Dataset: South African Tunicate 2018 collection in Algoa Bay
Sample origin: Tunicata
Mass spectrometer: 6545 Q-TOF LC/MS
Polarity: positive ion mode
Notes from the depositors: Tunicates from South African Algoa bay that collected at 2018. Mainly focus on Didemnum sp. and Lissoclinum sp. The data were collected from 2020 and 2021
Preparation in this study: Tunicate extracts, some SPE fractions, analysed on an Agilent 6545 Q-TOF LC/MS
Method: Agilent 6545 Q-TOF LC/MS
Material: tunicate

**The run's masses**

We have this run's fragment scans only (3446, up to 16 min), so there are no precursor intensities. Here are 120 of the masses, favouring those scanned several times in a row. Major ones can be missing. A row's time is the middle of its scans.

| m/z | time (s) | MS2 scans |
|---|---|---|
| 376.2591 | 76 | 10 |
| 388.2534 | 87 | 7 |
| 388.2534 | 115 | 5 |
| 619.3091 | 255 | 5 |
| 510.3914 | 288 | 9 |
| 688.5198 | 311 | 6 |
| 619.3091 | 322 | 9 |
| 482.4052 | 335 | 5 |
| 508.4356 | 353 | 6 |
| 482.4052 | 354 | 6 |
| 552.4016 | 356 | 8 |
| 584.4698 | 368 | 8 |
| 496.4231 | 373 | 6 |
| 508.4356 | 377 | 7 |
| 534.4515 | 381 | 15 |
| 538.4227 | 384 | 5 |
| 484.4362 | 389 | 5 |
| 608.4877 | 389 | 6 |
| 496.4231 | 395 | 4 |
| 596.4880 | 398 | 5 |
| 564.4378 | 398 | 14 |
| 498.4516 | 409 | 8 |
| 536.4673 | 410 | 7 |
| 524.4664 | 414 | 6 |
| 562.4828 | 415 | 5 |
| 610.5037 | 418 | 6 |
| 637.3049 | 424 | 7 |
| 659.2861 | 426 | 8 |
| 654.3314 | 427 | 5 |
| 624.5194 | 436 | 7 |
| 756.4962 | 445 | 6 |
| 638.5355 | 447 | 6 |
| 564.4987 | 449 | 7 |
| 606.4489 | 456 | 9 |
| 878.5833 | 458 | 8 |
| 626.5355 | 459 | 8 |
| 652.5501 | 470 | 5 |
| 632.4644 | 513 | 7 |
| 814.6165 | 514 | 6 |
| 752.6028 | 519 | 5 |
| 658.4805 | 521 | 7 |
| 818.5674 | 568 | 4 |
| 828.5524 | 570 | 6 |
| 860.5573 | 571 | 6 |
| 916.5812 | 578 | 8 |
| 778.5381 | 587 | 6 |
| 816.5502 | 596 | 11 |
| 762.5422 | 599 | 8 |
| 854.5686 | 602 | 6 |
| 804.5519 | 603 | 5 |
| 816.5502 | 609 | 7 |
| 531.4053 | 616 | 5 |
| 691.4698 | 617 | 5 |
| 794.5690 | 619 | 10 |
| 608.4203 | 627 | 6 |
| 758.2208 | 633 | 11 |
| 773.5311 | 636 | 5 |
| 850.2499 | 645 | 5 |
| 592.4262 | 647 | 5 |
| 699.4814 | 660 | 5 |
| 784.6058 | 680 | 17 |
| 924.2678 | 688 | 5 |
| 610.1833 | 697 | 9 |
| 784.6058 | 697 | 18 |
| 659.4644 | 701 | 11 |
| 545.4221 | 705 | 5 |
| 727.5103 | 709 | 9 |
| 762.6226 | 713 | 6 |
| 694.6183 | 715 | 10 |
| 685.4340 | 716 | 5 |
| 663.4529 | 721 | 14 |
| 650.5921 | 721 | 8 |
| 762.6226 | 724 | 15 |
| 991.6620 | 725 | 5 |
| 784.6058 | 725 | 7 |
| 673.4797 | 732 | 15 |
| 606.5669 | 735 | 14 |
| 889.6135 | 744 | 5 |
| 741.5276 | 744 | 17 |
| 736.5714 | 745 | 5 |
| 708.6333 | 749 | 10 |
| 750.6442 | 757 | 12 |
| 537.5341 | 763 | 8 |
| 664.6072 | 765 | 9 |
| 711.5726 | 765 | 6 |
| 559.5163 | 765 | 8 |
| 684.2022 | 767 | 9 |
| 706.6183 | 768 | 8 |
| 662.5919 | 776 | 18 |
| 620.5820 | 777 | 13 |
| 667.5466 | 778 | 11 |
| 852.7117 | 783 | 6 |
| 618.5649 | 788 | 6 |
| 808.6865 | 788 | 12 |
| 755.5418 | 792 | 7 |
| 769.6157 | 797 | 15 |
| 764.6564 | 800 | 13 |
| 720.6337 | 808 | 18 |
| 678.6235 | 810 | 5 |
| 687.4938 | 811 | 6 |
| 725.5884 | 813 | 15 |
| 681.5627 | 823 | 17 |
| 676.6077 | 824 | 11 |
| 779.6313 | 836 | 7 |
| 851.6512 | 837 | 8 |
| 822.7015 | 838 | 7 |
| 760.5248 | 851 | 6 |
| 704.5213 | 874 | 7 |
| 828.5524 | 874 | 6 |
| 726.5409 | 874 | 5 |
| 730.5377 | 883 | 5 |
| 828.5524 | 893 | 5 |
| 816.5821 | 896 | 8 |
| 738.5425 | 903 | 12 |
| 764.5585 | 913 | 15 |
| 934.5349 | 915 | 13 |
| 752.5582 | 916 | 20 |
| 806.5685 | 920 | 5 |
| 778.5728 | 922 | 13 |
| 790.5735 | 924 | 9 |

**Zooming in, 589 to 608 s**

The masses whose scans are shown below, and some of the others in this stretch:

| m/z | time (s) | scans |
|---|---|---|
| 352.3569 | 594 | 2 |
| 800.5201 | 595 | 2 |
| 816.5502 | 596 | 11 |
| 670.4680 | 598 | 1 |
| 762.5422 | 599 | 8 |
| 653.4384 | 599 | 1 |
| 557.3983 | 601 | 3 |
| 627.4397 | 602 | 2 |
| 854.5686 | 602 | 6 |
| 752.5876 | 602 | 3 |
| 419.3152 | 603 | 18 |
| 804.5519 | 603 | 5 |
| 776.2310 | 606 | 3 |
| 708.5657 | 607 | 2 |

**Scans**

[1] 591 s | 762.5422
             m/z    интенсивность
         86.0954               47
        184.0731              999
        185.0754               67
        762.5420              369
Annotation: Level 3: PC O-36:7 | C44H76NO7P | [M+H]+.

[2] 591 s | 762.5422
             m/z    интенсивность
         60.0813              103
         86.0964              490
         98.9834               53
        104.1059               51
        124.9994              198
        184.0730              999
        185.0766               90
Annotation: ether phosphatidylcholine; PC O-36:7; C44H76NO7P; [M+H]+. Only the total of carbons and double bonds is known.

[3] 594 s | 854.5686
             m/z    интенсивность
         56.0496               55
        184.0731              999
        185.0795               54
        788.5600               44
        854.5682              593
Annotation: Lipid: PC 42:10 (C50H80NO8P, [M+H]+). Only the total of carbons and double bonds is known.

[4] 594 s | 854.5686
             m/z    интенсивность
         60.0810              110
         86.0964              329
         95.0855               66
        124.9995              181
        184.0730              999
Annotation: phosphatidylcholine; PC 42:10; C50H80NO8P; [M+H]+. Sum composition; the individual chains are not resolved.

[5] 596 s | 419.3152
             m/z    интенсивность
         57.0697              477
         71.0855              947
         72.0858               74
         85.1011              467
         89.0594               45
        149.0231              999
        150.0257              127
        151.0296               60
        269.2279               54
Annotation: Fragments with one fitting formula: 85.1011 C6H13+, 71.0855 C5H11+, 57.0697 C4H9+. Formula candidates: C26H43O4+ 0.87. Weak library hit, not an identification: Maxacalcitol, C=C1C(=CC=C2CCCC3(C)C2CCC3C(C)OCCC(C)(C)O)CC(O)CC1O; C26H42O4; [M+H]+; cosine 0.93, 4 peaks.

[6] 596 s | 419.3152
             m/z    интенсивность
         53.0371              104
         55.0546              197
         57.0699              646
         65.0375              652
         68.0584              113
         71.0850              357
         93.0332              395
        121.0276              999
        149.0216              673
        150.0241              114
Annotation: Level 2: Diisononyl phthalate | C26H42O4 | [M+H]+ | CC(C)CCCCCCOC(=O)c1ccccc1C(=O)OCCCCCCC(C)C Isomers are not excluded.

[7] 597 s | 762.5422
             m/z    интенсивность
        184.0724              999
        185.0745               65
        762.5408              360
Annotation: Lipid: PC O-36:7 (C44H76NO7P, [M+H]+).

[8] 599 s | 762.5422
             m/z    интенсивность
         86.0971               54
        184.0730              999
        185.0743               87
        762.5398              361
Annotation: [M+H]+ of PC O-36:7, C44H76NO7P (rule-based lipid annotation). Sum composition; the individual chains are not resolved.

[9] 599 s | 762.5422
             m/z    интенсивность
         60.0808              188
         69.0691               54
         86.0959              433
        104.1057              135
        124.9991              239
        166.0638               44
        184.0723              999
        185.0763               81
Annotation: [M+H]+ of PC O-36:7, C44H76NO7P (rule-based lipid annotation). Only the total of carbons and double bonds is known.

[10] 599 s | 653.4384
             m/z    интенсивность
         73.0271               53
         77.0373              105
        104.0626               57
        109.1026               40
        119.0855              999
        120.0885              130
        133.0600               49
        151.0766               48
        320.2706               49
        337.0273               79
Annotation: Ion formula probably C40H61O7+. Another ion of the same compound would help confirm this.

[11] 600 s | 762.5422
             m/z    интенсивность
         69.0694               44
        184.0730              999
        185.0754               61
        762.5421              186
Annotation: [M+H]+ of PC O-36:7, C44H76NO7P (rule-based lipid annotation). Sum composition; the individual chains are not resolved.

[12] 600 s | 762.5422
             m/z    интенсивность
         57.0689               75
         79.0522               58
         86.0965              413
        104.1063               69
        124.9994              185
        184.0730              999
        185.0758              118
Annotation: Level 3: PC O-36:7 | C44H76NO7P | [M+H]+. Only the total of carbons and double bonds is known.

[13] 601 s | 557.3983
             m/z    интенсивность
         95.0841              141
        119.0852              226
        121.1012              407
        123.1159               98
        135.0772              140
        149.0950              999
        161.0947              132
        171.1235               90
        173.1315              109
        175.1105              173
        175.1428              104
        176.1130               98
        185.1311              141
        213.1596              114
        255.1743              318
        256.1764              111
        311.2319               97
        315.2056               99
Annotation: Fragments with one fitting formula: 173.1315 C13H17+, 171.1235 C7H15N4O+, 123.1159 C9H15+, 121.1012 C9H13+, 119.0852 C9H11+. No formula scored well. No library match.

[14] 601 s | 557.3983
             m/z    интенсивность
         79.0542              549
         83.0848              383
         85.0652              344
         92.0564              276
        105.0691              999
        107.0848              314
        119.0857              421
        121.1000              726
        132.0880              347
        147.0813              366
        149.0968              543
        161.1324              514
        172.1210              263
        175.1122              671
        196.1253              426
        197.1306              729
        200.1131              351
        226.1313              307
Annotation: Fragments with one fitting formula: 161.1324 C12H17+, 149.0968 C10H13O+, 119.0857 C9H11+, 105.0691 C8H9+, 79.0542 C6H7+. No formula scored well. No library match.

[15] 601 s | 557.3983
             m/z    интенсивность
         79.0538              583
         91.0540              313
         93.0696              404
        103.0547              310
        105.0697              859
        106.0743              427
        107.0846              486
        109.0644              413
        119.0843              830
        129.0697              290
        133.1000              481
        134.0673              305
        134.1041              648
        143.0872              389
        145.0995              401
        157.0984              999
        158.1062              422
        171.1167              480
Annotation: Fragments with one fitting formula: 171.1167 C13H15+, 107.0846 C8H11+, 105.0697 C8H9+, 93.0696 C7H9+, 79.0538 C6H7+. No formula scored well. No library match.

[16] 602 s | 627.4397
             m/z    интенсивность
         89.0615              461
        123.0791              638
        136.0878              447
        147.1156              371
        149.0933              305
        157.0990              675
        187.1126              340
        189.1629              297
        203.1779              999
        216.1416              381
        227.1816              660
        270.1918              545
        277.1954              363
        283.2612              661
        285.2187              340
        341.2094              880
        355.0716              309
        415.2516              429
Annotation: No formula scored well. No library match.

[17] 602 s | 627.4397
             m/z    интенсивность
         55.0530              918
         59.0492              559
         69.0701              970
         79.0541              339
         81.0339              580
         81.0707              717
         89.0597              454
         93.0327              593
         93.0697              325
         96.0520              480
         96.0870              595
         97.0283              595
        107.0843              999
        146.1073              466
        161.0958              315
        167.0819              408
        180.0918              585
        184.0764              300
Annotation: Fragments with one fitting formula: 89.0597 C4H9O2+, 81.0707 C6H9+, 81.0339 C5H5O+, 69.0701 C5H9+, 59.0492 C3H7O+. Possible markers: 89.0597 (polyethylene glycol unit). No formula scored well. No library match.

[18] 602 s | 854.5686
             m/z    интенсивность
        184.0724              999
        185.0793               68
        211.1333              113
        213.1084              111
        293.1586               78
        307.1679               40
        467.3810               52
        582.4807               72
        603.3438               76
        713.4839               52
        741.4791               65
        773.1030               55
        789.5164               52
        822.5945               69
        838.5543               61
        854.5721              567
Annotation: Fragments are those of a phosphatidylcholine. Mass fits PC 42:10, C50H80NO8P, as [M+H]+. Only the total of carbons and double bonds is known.

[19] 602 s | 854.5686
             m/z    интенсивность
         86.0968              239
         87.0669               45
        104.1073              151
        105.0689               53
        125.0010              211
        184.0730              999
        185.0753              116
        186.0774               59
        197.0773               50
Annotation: Lipid PC 42:10 (C50H80NO8P, [M+H]+); chains and positions are not fixed.

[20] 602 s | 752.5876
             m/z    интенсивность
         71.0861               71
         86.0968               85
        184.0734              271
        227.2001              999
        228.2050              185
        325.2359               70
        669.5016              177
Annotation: Likely CCCCCCCCCCCC(=O)OCCOCCOCCOCCOCCOCCOCCOCCOC(=O)CCCCCCCCCCC or a close isomer (C40H78O11, [M+NH4]+). Class: Glycerolipids.

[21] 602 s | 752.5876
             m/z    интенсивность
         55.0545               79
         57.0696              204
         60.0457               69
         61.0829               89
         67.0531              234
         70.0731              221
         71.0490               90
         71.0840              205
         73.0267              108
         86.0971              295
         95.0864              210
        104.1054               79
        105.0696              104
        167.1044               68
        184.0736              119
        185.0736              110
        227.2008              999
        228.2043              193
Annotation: Ion formula probably C40H82NO11+. Class: Glycerolipids. A better scan would help confirm this.

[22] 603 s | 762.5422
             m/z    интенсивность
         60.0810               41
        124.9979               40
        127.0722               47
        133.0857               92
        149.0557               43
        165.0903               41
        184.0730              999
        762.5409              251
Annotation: [M+H]+ of PC O-36:7, C44H76NO7P (rule-based lipid annotation). Sum composition; the individual chains are not resolved.

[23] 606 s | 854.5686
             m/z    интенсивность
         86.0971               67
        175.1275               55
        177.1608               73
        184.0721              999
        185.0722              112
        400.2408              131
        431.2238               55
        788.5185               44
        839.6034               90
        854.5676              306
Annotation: Level 3: PC 42:10 | C50H80NO8P | [M+H]+.

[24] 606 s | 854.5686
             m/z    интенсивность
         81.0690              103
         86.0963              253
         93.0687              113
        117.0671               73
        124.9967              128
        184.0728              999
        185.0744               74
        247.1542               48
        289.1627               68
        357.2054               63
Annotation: Fragments are those of a phosphatidylcholine. Mass fits PC 42:10, C50H80NO8P, as [M+H]+.

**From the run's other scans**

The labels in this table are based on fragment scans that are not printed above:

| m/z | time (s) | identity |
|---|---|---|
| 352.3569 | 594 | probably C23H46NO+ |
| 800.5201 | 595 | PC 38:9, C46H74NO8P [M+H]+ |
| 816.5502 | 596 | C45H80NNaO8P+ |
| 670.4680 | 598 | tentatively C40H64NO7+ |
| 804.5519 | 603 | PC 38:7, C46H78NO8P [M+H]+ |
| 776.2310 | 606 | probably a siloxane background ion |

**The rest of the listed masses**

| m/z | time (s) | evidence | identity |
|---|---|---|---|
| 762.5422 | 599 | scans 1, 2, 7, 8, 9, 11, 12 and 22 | PC O-36:7, C44H76NO7P [M+H]+ |
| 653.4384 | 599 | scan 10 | tentatively C40H61O7+ |
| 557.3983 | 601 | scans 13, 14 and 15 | unknown |
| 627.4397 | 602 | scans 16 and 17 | unknown |
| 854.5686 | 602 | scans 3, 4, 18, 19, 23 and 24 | PC 42:10, C50H80NO8P [M+H]+ |
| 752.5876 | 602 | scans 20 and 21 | likely CCCCCCCCCCCC(=O)OCCOCCOCCOCCOCCOCCOCCOCCOC(=O)CCCCCCCCCCC or an isomer, C40H78O11 [M+NH4]+, usually a lab contaminant |
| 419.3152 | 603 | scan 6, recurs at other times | putatively Diisononyl phthalate or an isomer, C26H42O4 [M+H]+, usually a lab contaminant (perhaps background, or a peak's tail) |
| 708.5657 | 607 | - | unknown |